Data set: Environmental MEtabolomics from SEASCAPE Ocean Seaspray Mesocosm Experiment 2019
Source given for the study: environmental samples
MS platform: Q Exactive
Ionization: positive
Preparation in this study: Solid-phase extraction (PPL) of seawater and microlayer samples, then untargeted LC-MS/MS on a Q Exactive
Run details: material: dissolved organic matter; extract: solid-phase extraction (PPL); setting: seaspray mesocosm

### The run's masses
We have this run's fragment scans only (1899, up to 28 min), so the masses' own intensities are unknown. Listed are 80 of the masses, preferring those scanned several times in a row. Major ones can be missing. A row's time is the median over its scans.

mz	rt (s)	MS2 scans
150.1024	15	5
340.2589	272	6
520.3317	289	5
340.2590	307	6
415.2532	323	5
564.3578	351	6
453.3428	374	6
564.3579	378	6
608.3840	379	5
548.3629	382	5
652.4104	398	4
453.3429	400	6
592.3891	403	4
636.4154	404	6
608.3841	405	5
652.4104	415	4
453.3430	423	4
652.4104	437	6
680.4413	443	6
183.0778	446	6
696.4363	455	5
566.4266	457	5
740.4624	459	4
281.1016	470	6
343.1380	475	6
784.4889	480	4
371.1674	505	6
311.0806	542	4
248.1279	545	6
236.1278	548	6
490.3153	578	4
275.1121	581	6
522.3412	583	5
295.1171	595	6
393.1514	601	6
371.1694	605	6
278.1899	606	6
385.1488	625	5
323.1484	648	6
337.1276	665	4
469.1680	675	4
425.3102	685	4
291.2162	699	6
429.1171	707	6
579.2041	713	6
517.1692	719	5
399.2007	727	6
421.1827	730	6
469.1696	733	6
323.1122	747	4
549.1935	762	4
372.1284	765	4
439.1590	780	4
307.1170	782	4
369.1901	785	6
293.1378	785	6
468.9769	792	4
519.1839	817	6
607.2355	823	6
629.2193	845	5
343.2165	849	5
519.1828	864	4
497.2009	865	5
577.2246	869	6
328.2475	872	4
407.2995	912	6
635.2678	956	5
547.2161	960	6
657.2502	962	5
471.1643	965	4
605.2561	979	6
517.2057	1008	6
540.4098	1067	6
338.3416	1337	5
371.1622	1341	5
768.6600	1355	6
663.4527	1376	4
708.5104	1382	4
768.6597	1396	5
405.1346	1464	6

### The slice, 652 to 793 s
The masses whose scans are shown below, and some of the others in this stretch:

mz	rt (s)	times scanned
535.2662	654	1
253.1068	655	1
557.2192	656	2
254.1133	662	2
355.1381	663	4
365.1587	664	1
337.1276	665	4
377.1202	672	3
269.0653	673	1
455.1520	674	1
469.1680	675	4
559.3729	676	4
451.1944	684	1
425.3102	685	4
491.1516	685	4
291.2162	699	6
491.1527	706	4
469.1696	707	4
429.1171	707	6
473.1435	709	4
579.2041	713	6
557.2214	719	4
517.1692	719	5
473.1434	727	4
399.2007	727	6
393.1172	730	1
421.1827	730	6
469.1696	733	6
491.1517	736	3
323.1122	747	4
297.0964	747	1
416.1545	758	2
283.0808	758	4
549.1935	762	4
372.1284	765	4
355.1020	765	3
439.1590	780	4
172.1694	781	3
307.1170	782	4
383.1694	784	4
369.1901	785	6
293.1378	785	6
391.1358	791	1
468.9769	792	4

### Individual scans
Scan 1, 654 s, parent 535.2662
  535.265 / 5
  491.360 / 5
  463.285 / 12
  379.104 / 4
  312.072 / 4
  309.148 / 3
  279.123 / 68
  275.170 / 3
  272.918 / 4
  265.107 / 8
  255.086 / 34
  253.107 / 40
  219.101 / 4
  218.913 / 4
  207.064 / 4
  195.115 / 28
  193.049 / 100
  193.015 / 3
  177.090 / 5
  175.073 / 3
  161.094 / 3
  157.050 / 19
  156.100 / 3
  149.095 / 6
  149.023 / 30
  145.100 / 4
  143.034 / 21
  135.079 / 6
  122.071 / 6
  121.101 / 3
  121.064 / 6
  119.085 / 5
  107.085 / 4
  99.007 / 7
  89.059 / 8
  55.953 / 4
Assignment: Low-mass fragments fit 157.050 C7H9O4+, 143.034 C6H7O4+, 122.071 C6H8N3+, 119.085 C9H11+, 99.007 C4H3O3+.

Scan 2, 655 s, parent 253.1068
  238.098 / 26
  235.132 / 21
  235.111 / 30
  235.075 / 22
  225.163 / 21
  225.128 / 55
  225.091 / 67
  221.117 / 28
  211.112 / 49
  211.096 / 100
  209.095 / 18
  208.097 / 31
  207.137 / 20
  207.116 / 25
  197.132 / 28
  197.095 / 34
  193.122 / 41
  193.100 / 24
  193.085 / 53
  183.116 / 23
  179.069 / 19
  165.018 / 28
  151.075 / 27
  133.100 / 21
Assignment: Precursor loses C2H2O to 211.096, C2H4O2 to 193.085. Low-mass fragments fit 165.018 C8H5O4+, 133.100 C10H13+.

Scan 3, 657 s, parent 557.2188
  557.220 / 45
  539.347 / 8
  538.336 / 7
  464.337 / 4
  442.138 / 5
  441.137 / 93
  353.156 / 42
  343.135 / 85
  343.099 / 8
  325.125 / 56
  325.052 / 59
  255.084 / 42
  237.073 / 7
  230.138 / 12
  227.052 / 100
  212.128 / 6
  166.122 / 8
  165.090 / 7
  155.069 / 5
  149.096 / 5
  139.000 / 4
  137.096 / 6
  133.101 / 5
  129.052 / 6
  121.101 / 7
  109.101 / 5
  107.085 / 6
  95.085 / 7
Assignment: C24H38NaO13+; most likely C24H38O13 as [M+Na]+. No structure assigned.
Peak formulas, by exact mass:
- 95.085 = C7H11+
- 107.085 = C8H11+
- 109.101 = C8H13+
- 121.101 = C9H13+
- 129.052 = C4H10NaO3+
- 133.101 = C10H13+
- 137.096 = C9H13O+
- 139.000 = C4H4NaO4+
- 149.096 = C10H13O+
- 155.069 = C8H11O3+
- 165.090 = C10H13O2+
- 227.052 = C8H12NaO6+
- 237.073 = C10H14NaO5+
- 255.084 = C10H16NaO6+
- 325.052 = C12H14NaO9+
- 325.125 = C14H22NaO7+
- 343.099 = C13H20NaO9+
- 343.135 = C14H24NaO8+
- 353.156 = C16H26NaO7+
- 557.220 = C24H38NaO13+ precursor

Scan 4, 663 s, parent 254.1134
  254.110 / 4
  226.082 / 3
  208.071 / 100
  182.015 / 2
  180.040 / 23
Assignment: C11H16N3O4+; most likely C11H15N3O4 as [M+H]+. No structure assigned.
Peak formulas, by exact mass:
- 180.040 = C7H6N3O3+ loss of C4H10O
- 208.071 = C9H10N3O3+ loss of C2H6O
Ranked candidates for C11H15N3O4 [M+H]+:
- diethyl 2-[(1H-pyrazol-5-ylamino)methylidene]propanedioate, CCOC(=O)C(=CNc1ccn[nH]1)C(=O)OCC: 0.06
- diethyl 2,6-diaminopyridine-3,5-dicarboxylate, CCOC(=O)c1cc(C(=O)OCC)c(N)nc1N: 0.05
- something else: 0.89

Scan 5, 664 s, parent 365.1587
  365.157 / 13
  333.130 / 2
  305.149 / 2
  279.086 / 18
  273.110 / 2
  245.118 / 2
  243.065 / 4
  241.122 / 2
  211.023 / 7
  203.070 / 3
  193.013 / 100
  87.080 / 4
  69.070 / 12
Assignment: Tentative composition C19H25O7+.
Peak formulas, by exact mass:
- 69.070 = C5H9+
- 87.080 = C5H11O+
- 193.013 = C9H5O5+
- 211.023 = C9H7O6+
- 279.086 = C14H15O6+ loss of C5H10O
- 365.157 = C19H25O7+ precursor

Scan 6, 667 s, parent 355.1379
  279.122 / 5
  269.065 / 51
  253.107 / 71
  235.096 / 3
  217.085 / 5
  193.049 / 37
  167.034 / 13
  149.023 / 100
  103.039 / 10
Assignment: C17H23O8+; most likely C17H22O8 as [M+H]+. No structure assigned. Class: Benzene and substituted derivatives.
Peak formulas, by exact mass:
- 103.039 = C4H7O3+
- 149.023 = C8H5O3+
- 167.034 = C8H7O4+
- 193.049 = C10H9O4+
- 217.085 = C13H13O3+
- 253.107 = C13H17O5+
- 269.065 = C12H13O7+ loss of C5H10O
- 279.122 = C15H19O5+ loss of C2H4O3

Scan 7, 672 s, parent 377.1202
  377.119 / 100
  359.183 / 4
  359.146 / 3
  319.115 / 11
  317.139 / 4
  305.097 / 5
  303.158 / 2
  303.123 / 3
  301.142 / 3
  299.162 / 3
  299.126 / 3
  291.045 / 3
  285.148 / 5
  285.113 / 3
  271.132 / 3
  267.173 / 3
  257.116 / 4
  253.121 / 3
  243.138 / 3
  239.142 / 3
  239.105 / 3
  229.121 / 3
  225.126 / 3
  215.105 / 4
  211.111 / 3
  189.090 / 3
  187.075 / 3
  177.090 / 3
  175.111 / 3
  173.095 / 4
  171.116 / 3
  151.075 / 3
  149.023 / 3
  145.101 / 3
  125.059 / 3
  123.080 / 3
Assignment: Ion formula C17H22NaO8+; adduct and structure open. A better scan would help confirm this.

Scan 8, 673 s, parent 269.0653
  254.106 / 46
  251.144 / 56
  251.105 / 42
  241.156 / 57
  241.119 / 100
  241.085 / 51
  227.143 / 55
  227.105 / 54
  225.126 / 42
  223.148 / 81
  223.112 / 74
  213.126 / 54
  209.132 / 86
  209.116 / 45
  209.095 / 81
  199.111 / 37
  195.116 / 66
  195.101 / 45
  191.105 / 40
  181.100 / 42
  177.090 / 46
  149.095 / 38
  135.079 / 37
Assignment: Tentative composition C12H13O7+. A better scan would help confirm this.

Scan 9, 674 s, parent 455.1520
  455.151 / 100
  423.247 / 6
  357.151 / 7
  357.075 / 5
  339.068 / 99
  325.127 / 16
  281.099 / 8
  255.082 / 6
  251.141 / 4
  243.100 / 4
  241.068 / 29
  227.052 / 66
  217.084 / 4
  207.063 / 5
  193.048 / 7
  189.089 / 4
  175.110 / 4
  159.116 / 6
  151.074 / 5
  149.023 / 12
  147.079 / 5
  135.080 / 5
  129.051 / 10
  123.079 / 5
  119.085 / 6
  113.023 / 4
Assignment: Tentative composition C19H28NaO11+. Another ion of the same compound would help confirm this.
Peak formulas, by exact mass:
- 113.023 = C5H5O3+
- 119.085 = C9H11+
- 129.051 = C4H10NaO3+
- 135.080 = C9H11O+
- 147.079 = C10H11O+
- 149.023 = C8H5O3+
- 151.074 = C7H12NaO2+
- 159.116 = C12H15+
- 175.110 = C10H16NaO+
- 193.048 = C10H9O4+
- 207.063 = C9H12NaO4+
- 217.084 = C11H14NaO3+
- 227.052 = C8H12NaO6+
- 241.068 = C9H14NaO6+
- 251.141 = C16H20NaO+
- 281.099 = C12H18NaO6+
- 325.127 = C16H21O7+
- 339.068 = C13H16NaO9+
- 357.151 = C15H26NaO8+ loss of C4H2O3
- 455.151 = C19H28NaO11+ precursor

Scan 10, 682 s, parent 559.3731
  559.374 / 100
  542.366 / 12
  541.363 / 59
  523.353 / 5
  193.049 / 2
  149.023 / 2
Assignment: Tentative composition C32H51N2O6+.
Peak formulas, by exact mass:
- 523.353 = C32H47N2O4+ loss of 2 H2O
- 541.363 = C32H49N2O5+ loss of H2O
- 559.374 = C32H51N2O6+ precursor
Ranked candidates for C32H50N2O6 [M+H]+:
- CC1CC(C)CC(C)C(O)C(C#N)=CC=CCC(C2CCCC2C(=O)N2CCOCC2)OC(=O)CC(O)C(C)C1: 0.12
- CC1(C)CC(C(CC(=O)O)NC(=O)CON=C2C=C3CCC4C(CCC5(C)C4CCC5(C)O)C3(C)CC2)CCO1: 0.04
- something else: 0.84

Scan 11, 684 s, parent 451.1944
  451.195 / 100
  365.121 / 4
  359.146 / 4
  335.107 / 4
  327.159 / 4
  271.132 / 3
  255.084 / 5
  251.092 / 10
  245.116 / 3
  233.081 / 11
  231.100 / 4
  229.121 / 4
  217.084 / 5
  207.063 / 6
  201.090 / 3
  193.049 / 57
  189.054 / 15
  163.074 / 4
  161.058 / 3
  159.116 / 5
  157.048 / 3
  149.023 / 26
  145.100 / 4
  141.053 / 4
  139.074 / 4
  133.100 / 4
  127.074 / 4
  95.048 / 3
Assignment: Tentative composition C23H31O9+. A better scan would help confirm this.
Peak formulas, by exact mass:
- 95.048 = C6H7O+
- 127.074 = C7H11O2+
- 139.074 = C8H11O2+
- 141.053 = C7H9O3+
- 145.100 = C11H13+
- 149.023 = C8H5O3+
- 159.116 = C12H15+
- 161.058 = C10H9O2+
- 189.054 = C11H9O3+
- 193.049 = C10H9O4+
- 201.090 = C13H13O2+
- 229.121 = C15H17O2+
- 233.081 = C13H13O4+
- 245.116 = C15H17O3+
- 251.092 = C13H15O5+
- 271.132 = C17H19O3+
- 327.159 = C20H23O4+
- 451.195 = C23H31O9+ precursor

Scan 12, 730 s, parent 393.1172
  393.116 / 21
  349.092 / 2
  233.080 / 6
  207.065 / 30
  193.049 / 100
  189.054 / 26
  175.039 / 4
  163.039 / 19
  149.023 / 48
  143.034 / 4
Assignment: Tentative composition C19H21O9+.
Peak formulas, by exact mass:
- 149.023 = C8H5O3+
- 163.039 = C9H7O3+
- 189.054 = C11H9O3+
- 193.049 = C10H9O4+
- 207.065 = C11H11O4+
- 233.080 = C13H13O4+
- 393.116 = C19H21O9+ precursor

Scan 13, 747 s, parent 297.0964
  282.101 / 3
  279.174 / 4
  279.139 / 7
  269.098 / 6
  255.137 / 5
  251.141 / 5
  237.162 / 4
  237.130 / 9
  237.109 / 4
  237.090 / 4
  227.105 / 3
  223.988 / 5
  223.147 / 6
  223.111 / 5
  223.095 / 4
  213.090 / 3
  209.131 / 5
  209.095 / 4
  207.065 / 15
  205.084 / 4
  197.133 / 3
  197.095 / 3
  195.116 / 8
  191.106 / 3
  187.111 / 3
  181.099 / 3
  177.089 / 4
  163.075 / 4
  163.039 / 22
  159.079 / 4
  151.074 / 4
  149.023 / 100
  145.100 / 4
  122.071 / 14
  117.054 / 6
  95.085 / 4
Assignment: C14H17O7+; most likely C14H16O7 as [M+H]+. No structure assigned.
Peak formulas, by exact mass:
- 95.085 = C7H11+
- 117.054 = C5H9O3+
- 149.023 = C8H5O3+
- 163.039 = C9H7O3+
- 207.065 = C11H11O4+ loss of C3H6O3

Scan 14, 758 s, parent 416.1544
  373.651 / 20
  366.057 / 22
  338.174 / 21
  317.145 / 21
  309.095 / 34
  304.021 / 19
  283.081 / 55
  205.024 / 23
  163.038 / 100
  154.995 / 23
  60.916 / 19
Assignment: Tentative composition C18H26NO10+.

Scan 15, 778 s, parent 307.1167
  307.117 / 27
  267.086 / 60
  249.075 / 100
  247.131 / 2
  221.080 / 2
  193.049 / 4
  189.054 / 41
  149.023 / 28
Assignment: Tentative composition C16H19O6+.
Peak formulas, by exact mass:
- 149.023 = C8H5O3+
- 189.054 = C11H9O3+
- 249.075 = C13H13O5+ loss of C3H6O
- 267.086 = C13H15O6+ loss of C3H4
- 307.117 = C16H19O6+ precursor

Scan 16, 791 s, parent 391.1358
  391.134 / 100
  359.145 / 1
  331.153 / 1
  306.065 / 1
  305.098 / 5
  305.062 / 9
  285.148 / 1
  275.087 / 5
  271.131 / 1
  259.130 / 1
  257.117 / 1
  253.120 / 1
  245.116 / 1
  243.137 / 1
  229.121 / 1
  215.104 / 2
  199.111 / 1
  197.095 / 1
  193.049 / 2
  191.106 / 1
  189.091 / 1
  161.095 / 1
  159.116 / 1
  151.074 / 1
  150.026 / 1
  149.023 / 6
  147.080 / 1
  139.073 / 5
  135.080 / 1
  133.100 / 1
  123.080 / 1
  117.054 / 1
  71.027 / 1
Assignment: C18H24NaO8+; most likely C18H24O8 as [M+Na]+. No structure assigned.
Peak formulas, by exact mass:
- 117.054 = C5H9O3+
- 123.080 = C8H11O+
- 133.100 = C10H13+
- 135.080 = C9H11O+
- 139.073 = C6H12NaO2+
- 147.080 = C10H11O+
- 149.023 = C8H5O3+
- 151.074 = C7H12NaO2+
- 159.116 = C12H15+
- 161.095 = C11H13O+
- 189.091 = C12H13O2+
- 191.106 = C12H15O2+
- 193.049 = C10H9O4+
- 197.095 = C14H13O+
- 199.111 = C14H15O+
- 215.104 = C12H16NaO2+
- 243.137 = C16H19O2+
- 253.120 = C15H18NaO2+
- 257.117 = C16H17O3+
- 259.130 = C14H20NaO3+
- 271.131 = C15H20NaO3+
- 305.062 = C13H14NaO7+ loss of C5H10O
- 305.098 = C14H18NaO6+ loss of C4H6O2
- 391.134 = C18H24NaO8+ precursor
Ranked candidates for C18H24O8 [M+Na]+:
- O=C1OCCOCCOCCOCCOCCOC(=O)c2cccc1c2: 0.12
- O=C1OCCOCCOCCOCCOCCOC(=O)c2ccc1cc2: 0.04
- O=C1OCCOCCOCCOCCOCCOC(=O)c2ccccc21 (in silico): 0.03
- something else: 0.81

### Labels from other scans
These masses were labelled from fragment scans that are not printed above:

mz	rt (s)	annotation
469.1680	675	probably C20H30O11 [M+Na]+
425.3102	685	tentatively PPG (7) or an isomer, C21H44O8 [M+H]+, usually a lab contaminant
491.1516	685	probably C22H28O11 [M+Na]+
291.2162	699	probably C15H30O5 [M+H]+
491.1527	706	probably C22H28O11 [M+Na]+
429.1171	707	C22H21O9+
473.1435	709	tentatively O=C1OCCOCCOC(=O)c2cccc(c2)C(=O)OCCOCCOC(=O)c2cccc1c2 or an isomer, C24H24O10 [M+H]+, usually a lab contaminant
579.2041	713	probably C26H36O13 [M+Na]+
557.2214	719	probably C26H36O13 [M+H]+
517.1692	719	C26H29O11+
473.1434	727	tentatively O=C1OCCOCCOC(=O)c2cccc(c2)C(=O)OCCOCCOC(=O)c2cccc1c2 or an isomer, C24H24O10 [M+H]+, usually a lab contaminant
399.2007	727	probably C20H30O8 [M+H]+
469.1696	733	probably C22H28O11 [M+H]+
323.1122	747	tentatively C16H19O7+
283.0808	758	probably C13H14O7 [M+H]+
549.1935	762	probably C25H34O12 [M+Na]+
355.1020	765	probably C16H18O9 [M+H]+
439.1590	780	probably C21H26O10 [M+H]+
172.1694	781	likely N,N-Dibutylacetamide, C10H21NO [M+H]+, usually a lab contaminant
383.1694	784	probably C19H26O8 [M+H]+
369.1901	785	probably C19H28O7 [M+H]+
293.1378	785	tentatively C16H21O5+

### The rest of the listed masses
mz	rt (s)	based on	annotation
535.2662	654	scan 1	unknown
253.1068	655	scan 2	unknown
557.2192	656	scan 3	probably C24H38O13 [M+Na]+
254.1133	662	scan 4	probably C11H15N3O4 [M+H]+
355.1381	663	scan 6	probably C17H22O8 [M+H]+
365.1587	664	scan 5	tentatively C19H25O7+
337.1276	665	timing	probably [M+H-H2O]+ of the molecule that gives 355.1381 (C17H22O8)
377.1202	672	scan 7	probably C17H22NaO8+
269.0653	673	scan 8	tentatively C12H13O7+
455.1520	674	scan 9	tentatively C19H28NaO11+
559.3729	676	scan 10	tentatively C32H51N2O6+
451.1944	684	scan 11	tentatively C23H31O9+
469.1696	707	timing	probably [M+H]+ of the molecule that gives 491.1527 (C22H28O11)
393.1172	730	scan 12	tentatively C19H21O9+
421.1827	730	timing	probably [M+Na]+ of the molecule that gives 399.2007 (C20H30O8)
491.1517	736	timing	probably [M+Na]+ of the molecule that gives 469.1696 (C22H28O11)
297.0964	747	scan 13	probably C14H16O7 [M+H]+
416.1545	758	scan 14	tentatively C18H26NO10+
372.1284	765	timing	probably [M+NH4]+ of the molecule that gives 355.1020 (C16H18O9)
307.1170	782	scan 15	tentatively C16H19O6+
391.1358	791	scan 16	probably C18H24O8 [M+Na]+
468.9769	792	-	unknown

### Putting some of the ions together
- At 663 s, 2 masses probably come from one molecule, C17H22O8: 355.1381 [M+H]+ and 337.1276 [M+H-H2O]+.
- At 706 s, 2 masses probably come from one molecule, C22H28O11: 491.1527 [M+Na]+ and 469.1696 [M+H]+.
- At 727 s, 2 masses probably come from one molecule, C20H30O8: 399.2007 [M+H]+ and 421.1827 [M+Na]+.
- At 733 s, 2 masses probably come from one molecule, C22H28O11: 469.1696 [M+H]+ and 491.1517 [M+Na]+.
- At 765 s, 2 masses probably come from one molecule, C16H18O9: 355.1020 [M+H]+ and 372.1284 [M+NH4]+.